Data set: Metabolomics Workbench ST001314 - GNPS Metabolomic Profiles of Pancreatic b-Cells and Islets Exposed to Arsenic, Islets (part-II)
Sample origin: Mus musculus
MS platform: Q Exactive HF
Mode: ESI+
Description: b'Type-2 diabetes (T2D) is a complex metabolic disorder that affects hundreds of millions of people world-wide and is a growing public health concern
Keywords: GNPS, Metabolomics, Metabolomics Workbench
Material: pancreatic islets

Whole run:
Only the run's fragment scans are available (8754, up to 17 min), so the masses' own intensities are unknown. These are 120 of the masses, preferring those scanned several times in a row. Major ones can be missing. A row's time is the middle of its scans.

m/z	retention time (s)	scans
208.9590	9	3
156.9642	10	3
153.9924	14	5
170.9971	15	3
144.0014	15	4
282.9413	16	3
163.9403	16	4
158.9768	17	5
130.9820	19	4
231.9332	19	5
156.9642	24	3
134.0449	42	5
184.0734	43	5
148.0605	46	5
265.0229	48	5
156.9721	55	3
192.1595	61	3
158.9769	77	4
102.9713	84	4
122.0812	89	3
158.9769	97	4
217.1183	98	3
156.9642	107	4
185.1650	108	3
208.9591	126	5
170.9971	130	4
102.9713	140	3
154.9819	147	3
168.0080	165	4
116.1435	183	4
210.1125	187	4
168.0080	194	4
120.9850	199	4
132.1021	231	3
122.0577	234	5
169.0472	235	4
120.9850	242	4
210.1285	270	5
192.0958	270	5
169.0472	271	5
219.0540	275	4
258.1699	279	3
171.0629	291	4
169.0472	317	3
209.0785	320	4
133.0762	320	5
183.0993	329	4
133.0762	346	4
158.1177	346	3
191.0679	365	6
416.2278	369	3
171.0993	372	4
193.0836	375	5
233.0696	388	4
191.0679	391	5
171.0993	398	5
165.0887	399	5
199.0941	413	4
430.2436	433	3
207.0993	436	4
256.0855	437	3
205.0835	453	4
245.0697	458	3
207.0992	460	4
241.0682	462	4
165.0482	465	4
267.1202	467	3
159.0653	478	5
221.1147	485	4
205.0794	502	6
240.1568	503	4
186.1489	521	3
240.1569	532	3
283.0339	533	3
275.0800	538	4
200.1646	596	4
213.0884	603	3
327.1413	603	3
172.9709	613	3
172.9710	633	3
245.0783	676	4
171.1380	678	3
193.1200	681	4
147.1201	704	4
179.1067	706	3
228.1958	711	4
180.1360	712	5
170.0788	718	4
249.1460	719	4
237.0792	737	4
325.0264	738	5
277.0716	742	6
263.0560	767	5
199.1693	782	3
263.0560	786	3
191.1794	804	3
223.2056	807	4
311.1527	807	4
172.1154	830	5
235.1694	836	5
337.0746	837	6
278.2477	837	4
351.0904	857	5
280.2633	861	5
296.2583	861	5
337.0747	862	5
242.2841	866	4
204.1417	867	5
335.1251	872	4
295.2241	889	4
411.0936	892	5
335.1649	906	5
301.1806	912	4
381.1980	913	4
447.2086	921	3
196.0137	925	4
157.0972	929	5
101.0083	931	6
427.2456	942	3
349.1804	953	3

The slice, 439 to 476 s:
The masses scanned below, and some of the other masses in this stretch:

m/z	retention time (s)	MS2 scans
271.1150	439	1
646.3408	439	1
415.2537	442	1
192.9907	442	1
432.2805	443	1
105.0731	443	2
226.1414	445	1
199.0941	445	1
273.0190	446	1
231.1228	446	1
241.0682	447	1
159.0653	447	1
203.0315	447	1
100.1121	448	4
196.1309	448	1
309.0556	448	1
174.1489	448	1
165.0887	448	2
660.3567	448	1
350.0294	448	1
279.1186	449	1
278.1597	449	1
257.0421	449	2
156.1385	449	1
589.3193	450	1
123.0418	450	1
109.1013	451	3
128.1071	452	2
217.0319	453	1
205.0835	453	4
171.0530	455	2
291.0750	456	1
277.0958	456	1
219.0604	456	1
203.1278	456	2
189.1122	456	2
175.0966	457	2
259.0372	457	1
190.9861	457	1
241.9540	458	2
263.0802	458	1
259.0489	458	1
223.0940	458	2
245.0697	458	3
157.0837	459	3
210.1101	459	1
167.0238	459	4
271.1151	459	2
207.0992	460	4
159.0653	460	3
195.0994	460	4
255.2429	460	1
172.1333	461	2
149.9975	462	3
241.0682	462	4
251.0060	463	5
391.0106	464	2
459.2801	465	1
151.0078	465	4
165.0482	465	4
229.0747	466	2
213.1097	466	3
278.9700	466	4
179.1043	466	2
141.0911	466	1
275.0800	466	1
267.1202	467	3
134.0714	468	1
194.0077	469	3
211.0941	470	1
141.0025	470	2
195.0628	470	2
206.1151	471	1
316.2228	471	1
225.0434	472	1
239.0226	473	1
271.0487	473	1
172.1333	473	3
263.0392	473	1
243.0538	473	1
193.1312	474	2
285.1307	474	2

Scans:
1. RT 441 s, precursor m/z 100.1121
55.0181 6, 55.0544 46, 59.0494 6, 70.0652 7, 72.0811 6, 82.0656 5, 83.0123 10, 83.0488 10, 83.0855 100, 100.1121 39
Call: Ion formula C6H14N+; adduct and structure open. Class: Organonitrogen compounds.
Assigned peaks: 55.0544: C4H7+ loss of C2H7N; 70.0652: C4H8N+ loss of C2H6; 72.0811: C4H10N+ loss of C2H4; 83.0855: C6H11+ loss of NH3; 100.1121: precursor

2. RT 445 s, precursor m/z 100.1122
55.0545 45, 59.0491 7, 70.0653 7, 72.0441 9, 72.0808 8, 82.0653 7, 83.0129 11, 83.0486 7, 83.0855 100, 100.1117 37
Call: Ion formula C6H14N+; adduct and structure open. Class: Organonitrogen compounds.
Assigned peaks: 55.0545: C4H7+ loss of C2H7N; 70.0653: C4H8N+ loss of C2H6; 72.0808: C4H10N+ loss of C2H4; 83.0855: C6H11+ loss of NH3; 100.1117: precursor

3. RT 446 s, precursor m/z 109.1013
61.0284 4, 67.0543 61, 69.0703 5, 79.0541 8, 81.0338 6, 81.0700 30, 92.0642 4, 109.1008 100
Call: Ion formula C8H13+; adduct and structure open.
Assigned peaks: 67.0543: C5H7+ loss of C3H6; 69.0703: C5H9+ loss of C3H4; 79.0541: C6H7+ loss of C2H6; 81.0700: C6H9+ loss of C2H4; 109.1008: precursor

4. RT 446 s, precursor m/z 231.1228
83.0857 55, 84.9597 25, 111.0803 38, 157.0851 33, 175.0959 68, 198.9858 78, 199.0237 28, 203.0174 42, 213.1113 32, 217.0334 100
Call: Mass differences fit H2O to 213.1113.

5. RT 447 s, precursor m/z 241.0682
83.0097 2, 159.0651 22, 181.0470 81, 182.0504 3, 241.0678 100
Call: C9H14O6, seen as [M+Na]+; assigned to triacetin, CC(=O)OCC(COC(C)=O)OC(C)=O. Class: Glycerolipids.
Assigned peaks: 159.0651: C7H11O4+ loss of C2H3NaO2; 181.0470: C7H10NaO4+ loss of C2H4O2; 241.0678: precursor
Structure candidates for C9H14O6 [M+Na]+, most likely first: triacetin, CC(=O)OCC(COC(C)=O)OC(C)=O, p=0.91; none of these, p=0.09

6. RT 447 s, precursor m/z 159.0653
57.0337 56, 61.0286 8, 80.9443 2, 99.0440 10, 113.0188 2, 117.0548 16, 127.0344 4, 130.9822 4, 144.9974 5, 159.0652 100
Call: Ion formula C7H11O4+; adduct and structure open. Possibly formed in the source.
Assigned peaks: 57.0337: C3H5O+; 61.0286: C2H5O2+ loss of C5H6O2; 99.0440: C5H7O2+ loss of C2H4O2; 117.0548: C5H9O3+ loss of C2H2O; 159.0652: precursor

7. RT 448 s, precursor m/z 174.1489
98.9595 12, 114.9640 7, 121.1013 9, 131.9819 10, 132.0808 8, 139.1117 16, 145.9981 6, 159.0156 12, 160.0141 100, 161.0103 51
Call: Best ion formula, uncertain: C9H20NO2+. Some main peaks are unassigned, so the spectrum may be mixed.

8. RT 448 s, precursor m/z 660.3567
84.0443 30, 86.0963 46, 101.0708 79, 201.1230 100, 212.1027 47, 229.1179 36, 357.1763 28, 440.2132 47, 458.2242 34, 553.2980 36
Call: Ion C28H50N7O11+, likely [M+H]+ of C28H49N7O11; structure open.
Assigned peaks: 84.0443: C4H6NO+; 86.0963: C5H12N+; 101.0708: C4H9N2O+; 201.1230: C9H17N2O3+; 212.1027: C9H14N3O3+; 229.1179: C10H17N2O4+; 458.2242: C19H32N5O8+; 553.2980: C25H41N6O8+

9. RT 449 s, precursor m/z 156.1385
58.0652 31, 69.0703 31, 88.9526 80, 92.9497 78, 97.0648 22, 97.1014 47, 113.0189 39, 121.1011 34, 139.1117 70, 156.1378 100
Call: Best ion formula, uncertain: C9H18NO+.

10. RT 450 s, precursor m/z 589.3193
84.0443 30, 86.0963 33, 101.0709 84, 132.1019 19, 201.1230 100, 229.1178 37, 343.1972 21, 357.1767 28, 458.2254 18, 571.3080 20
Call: Ion C25H45N6O10+, likely [M+H]+ of C25H44N6O10; structure open. Class: Carboxylic acids and derivatives.
Assigned peaks: 84.0443: C4H6NO+; 86.0963: C5H12N+; 101.0709: C4H9N2O+; 132.1019: C6H14NO2+; 201.1230: C9H17N2O3+; 229.1178: C10H17N2O4+; 343.1972: C15H27N4O5+; 357.1767: C15H25N4O6+; 571.3080: C25H43N6O9+ loss of H2O

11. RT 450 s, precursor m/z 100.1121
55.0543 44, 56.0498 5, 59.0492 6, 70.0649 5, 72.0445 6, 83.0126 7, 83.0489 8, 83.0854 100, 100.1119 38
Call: Ion formula C6H14N+; adduct and structure open. Class: Organonitrogen compounds.
Assigned peaks: 55.0543: C4H7+ loss of C2H7N; 56.0498: C3H6N+ loss of C3H8; 70.0649: C4H8N+ loss of C2H6; 83.0854: C6H11+ loss of NH3; 100.1119: precursor

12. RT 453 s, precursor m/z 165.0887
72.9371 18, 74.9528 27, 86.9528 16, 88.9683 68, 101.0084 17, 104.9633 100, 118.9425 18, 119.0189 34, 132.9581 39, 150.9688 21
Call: Likely inorganic or metal-containing ion.

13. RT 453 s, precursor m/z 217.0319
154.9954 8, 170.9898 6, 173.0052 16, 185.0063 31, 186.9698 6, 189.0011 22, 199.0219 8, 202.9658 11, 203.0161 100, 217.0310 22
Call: Ion C6H10NaO7+, likely [M+Na]+ of C6H10O7; structure open.
Assigned peaks: 154.9954: C4H4NaO5+ loss of C2H6O2; 170.9898: C4H4NaO6+ loss of C2H6O; 173.0052: C4H6NaO6+ loss of C2H4O; 185.0063: C5H6NaO6+ loss of CH4O; 189.0011: C4H6NaO7+ loss of C2H4; 199.0219: C6H8NaO6+ loss of H2O; 203.0161: C5H8NaO7+ loss of CH2; 217.0310: precursor
Structure candidates for C6H10O7 [M+Na]+, most likely first: 2,3,4,5-tetrahydroxy-6-oxohexanoic acid, O=CC(O)C(O)C(O)C(O)C(=O)O, p=0.11; none of these, p=0.89

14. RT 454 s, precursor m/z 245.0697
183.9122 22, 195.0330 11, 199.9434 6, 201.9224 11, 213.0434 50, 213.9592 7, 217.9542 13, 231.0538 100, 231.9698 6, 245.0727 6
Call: Mass differences fit CH4O to 213.0434. Ranked ion formulas (unconfirmed): C7H19O5P2+, score 0.19.

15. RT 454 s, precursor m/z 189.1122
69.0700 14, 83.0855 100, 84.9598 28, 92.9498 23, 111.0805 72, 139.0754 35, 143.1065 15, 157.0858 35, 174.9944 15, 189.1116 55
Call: Ion formula C9H17O4+; adduct and structure open. Possibly formed in the source.
Assigned peaks: 69.0700: C5H9+; 83.0855: C6H11+; 111.0805: C7H11O+ loss of C2H6O3; 139.0754: C8H11O2+; 143.1065: C8H15O2+ loss of CH2O2; 157.0858: C8H13O3+ loss of CH4O; 189.1116: precursor

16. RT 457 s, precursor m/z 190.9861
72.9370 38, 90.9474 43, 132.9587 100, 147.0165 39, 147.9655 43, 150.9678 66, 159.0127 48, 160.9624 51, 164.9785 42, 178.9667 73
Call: Likely inorganic or metal-containing ion.

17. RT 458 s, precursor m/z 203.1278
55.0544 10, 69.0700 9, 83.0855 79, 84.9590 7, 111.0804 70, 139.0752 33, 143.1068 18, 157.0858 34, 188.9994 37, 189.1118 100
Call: Ion C10H19O4+, likely [M+H]+ of C10H18O4; structure open.
Assigned peaks: 55.0544: C4H7+; 69.0700: C5H9+; 83.0855: C6H11+; 111.0804: C7H11O+ loss of C3H8O3; 139.0752: C8H11O2+; 143.1068: C8H15O2+ loss of C2H4O2; 157.0858: C8H13O3+ loss of C2H6O; 189.1118: C9H17O4+ loss of CH2

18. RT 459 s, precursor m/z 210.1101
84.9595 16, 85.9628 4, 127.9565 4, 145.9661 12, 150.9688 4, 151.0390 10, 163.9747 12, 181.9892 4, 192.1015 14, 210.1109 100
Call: Best ion formula, uncertain: C9H17NNaO3+. Another ion of the same compound would help confirm this.

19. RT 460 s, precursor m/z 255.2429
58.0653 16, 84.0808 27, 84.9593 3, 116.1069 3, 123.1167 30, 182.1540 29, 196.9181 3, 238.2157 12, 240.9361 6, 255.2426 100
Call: Ion C15H31N2O+, likely [M+H]+ of C15H30N2O; structure open.
Assigned peaks: 58.0653: C3H8N+; 84.0808: C5H10N+; 116.1069: C6H14NO+; 123.1167: C9H15+; 182.1540: C11H20NO+ loss of C4H11N; 238.2157: C15H28NO+ loss of NH3; 255.2426: precursor
Structure candidates for C15H30N2O [M+H]+, most likely first: N-(2,2,6,6-tetramethylpiperidin-4-yl)hexanamide, CCCCCC(=O)NC1CC(C)(C)NC(C)(C)C1, p=0.08; CC(C)(C)CC(=O)NC1CC(C)(C)NC(C)(C)C1, p=0.04; 2-ethyl-N-(2,2,6,6-tetramethylpiperidin-4-yl)butanamide, CCC(CC)C(=O)NC1CC(C)(C)NC(C)(C)C1, p=0.03; none of these, p=0.85

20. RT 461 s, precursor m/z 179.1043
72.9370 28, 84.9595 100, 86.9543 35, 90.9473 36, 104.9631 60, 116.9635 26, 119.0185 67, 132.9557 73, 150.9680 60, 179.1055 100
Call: Ion formula C9H16NaO2+; adduct and structure open. Possibly formed in the source. Some main peaks are unassigned, so the spectrum may be mixed.

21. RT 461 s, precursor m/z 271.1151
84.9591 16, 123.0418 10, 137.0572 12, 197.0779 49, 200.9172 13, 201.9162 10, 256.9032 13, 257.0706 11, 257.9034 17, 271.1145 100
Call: Ion formula C11H20NaO6+; adduct and structure open. Another ion of the same compound would help confirm this.

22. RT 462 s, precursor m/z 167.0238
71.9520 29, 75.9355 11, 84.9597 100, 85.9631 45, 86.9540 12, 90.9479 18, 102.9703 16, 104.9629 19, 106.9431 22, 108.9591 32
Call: Likely inorganic or metal-containing ion.

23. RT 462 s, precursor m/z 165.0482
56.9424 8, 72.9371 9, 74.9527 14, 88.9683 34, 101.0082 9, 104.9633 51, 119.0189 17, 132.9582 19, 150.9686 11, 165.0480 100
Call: Likely inorganic or metal-containing ion.

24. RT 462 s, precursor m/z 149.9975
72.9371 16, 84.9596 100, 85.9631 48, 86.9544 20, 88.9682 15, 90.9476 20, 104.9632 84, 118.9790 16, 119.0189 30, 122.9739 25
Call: Likely inorganic or metal-containing ion.

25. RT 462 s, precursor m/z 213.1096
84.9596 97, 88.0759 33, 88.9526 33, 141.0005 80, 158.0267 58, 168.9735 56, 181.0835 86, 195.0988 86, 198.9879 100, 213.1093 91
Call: Best ion formula, uncertain: C9H18NaO4+. The call may need more than this one scan. Some main peaks are unassigned, so the spectrum may be mixed.

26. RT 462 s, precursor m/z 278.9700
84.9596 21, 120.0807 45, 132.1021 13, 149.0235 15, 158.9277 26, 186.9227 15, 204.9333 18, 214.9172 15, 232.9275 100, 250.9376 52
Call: Likely inorganic or metal-containing ion.

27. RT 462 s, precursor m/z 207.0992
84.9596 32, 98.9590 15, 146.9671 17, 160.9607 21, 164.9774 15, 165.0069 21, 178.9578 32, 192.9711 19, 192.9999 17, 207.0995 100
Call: Best ion formula, uncertain: C10H16NaO3+. Another ion of the same compound would help confirm this. Some main peaks are unassigned, so the spectrum may be mixed.

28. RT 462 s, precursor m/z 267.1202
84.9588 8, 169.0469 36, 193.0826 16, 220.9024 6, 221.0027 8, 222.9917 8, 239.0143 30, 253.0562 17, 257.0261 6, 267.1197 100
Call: Ion C12H20NaO5+, likely [M+Na]+ of C12H20O5; structure open.

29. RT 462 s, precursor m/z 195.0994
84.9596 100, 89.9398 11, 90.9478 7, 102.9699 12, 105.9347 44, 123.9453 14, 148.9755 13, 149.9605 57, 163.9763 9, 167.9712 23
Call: Likely inorganic or metal-containing ion.

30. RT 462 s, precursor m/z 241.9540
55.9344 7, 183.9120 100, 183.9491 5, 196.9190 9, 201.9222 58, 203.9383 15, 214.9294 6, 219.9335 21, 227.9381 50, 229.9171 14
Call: Likely inorganic or metal-containing ion.

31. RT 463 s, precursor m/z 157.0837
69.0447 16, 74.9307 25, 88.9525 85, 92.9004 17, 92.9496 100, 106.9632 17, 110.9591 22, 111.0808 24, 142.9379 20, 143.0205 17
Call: Unknown.

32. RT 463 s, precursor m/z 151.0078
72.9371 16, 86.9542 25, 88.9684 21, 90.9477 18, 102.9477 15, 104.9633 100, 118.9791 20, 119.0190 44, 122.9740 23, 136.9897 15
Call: Likely inorganic or metal-containing ion.

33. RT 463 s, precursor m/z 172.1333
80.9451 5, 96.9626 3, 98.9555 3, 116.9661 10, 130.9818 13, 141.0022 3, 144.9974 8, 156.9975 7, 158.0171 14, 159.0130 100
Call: Best ion formula, uncertain: C9H18NO2+. The call may need more than this one scan. Some main peaks are unassigned, so the spectrum may be mixed.

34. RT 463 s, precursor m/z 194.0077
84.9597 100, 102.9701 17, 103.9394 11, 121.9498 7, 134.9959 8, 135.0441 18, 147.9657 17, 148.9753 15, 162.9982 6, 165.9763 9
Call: Likely inorganic or metal-containing ion.

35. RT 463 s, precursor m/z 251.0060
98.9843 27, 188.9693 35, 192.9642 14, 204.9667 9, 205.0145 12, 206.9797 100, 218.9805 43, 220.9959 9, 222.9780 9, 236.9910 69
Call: Likely inorganic or metal-containing ion.

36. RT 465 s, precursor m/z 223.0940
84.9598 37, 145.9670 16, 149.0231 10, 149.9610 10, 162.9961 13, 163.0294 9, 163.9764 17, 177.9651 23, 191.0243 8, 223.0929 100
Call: Unassigned.

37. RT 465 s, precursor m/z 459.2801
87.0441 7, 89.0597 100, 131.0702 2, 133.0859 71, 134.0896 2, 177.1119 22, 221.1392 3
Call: [M+H]+ of C20H42O11. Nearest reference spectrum decaethylene glycol, O(CCOCCOCCO)CCOCCOCCOCCOCCOCCOCCO; the fit is partial, so an isomer is as likely. (Organic oxygen compounds > Organooxygen compounds).
Assigned peaks: 87.0441: C4H7O2+; 89.0597: C4H9O2+; 131.0702: C6H11O3+; 133.0859: C6H13O3+; 177.1119: C8H17O4+

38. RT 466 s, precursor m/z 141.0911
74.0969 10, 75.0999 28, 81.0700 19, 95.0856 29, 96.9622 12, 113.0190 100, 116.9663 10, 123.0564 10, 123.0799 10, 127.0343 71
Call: Best ion formula, uncertain: C8H13O2+. Some main peaks are unassigned, so the spectrum may be mixed.

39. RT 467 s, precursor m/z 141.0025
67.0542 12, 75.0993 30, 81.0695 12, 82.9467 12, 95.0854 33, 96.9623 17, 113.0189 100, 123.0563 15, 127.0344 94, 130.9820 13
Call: Unknown.

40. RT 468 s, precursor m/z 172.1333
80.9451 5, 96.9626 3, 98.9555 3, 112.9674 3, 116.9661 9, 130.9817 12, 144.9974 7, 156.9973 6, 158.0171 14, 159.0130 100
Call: Best ion formula, uncertain: C9H18NO2+. The call may need more than this one scan. Some main peaks are unassigned, so the spectrum may be mixed.

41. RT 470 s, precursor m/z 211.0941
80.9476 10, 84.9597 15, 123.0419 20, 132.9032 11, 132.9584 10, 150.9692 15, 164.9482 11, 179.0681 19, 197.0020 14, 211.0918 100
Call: Mass differences fit CH4O to 179.0681.

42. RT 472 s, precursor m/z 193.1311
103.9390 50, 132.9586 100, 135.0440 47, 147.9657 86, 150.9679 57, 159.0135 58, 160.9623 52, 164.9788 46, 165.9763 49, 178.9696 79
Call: Likely inorganic or metal-containing ion.

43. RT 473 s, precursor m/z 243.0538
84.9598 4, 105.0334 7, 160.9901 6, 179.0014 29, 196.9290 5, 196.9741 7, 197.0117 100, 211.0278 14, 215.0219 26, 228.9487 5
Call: Likely metal adduct ion.

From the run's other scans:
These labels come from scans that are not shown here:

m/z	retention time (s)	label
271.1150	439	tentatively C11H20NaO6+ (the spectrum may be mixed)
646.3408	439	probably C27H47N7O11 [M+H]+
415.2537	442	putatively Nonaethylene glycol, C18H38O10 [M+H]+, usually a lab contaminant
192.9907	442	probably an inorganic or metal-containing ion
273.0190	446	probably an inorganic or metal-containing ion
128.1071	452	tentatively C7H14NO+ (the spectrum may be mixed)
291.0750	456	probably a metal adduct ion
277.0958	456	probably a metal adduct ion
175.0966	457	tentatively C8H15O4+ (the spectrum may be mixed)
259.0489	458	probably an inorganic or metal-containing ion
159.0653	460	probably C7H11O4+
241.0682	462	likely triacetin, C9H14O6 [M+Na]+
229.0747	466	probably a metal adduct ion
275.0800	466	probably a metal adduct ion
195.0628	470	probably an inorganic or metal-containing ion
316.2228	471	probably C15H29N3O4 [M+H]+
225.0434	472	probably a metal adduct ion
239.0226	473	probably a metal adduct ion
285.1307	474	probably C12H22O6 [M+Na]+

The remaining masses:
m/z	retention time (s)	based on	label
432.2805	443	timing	probably [M+NH4]+ of the molecule that gives 415.2537 (putatively Nonaethylene glycol), usually a lab contaminant
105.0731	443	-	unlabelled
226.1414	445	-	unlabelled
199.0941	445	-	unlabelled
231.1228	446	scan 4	unlabelled
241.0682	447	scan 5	triacetin, C9H14O6 [M+Na]+
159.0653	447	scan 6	C7H11O4+
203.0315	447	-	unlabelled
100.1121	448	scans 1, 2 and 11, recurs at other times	C6H14N+ (perhaps background, or a peak's tail)
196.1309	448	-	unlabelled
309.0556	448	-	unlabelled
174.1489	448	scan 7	tentatively C9H20NO2+ (the spectrum may be mixed)
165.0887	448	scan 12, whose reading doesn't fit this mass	unlabelled
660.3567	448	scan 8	probably C28H49N7O11 [M+H]+
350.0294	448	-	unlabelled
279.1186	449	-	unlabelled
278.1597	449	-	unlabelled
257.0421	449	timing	probably [M+K]+ of the molecule that gives 241.0682 (triacetin)
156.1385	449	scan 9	tentatively C9H18NO+
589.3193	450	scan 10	probably C25H44N6O10 [M+H]+
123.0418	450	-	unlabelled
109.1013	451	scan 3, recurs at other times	C8H13+ (perhaps background, or a peak's tail)
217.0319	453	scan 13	probably C6H10O7 [M+Na]+
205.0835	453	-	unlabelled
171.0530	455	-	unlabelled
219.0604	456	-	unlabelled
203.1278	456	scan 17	probably C10H18O4 [M+H]+
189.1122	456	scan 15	C9H17O4+
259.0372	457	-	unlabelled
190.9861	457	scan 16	probably an inorganic or metal-containing ion
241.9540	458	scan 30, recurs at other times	probably an inorganic or metal-containing ion (perhaps background, or a peak's tail)
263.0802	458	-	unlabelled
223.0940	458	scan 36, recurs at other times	unlabelled (perhaps background, or a peak's tail)
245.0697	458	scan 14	unlabelled
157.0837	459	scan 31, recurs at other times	unlabelled (perhaps background, or a peak's tail)
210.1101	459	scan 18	tentatively C9H17NNaO3+
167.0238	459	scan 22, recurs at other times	probably an inorganic or metal-containing ion (perhaps background, or a peak's tail)
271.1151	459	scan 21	probably C11H20NaO6+
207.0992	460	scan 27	tentatively C10H16NaO3+ (the spectrum may be mixed)
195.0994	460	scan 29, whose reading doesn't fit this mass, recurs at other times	unlabelled (perhaps background, or a peak's tail)
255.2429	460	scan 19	probably C15H30N2O [M+H]+
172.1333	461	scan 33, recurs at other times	tentatively C9H18NO2+ (the spectrum may be mixed) (perhaps background, or a peak's tail)
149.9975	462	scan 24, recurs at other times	probably an inorganic or metal-containing ion (perhaps background, or a peak's tail)
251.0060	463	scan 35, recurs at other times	probably an inorganic or metal-containing ion (perhaps background, or a peak's tail)
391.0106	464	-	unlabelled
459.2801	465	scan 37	tentatively decaethylene glycol or an isomer, C20H42O11 [M+H]+, usually a lab contaminant
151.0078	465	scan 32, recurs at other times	probably an inorganic or metal-containing ion (perhaps background, or a peak's tail)
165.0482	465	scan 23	probably an inorganic or metal-containing ion
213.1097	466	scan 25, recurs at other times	tentatively C9H18NaO4+ (the spectrum may be mixed) (perhaps background, or a peak's tail)
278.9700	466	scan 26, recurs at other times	probably an inorganic or metal-containing ion (perhaps background, or a peak's tail)
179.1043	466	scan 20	probably C9H16NaO2+ (the spectrum may be mixed)
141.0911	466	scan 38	tentatively C8H13O2+ (the spectrum may be mixed)
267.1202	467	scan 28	probably C12H20O5 [M+Na]+
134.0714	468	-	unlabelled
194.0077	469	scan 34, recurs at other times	probably an inorganic or metal-containing ion (perhaps background, or a peak's tail)
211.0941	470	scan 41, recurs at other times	unlabelled (perhaps background, or a peak's tail)
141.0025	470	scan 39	unlabelled
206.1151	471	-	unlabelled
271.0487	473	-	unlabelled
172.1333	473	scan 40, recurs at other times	tentatively C9H18NO2+ (the spectrum may be mixed) (perhaps background, or a peak's tail)
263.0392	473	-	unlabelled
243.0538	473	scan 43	probably a metal adduct ion
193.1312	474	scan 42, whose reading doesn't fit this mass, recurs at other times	unlabelled (perhaps background, or a peak's tail)

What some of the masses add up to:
- At 442 s, 2 masses probably come from one molecule, putatively Nonaethylene glycol (C18H38O10), usually a lab contaminant: 415.2537 [M+H]+ and 432.2805 [M+NH4]+.
- At 447 s, 2 masses probably come from one molecule, triacetin (C9H14O6): 241.0682 [M+Na]+ and 257.0421 [M+K]+.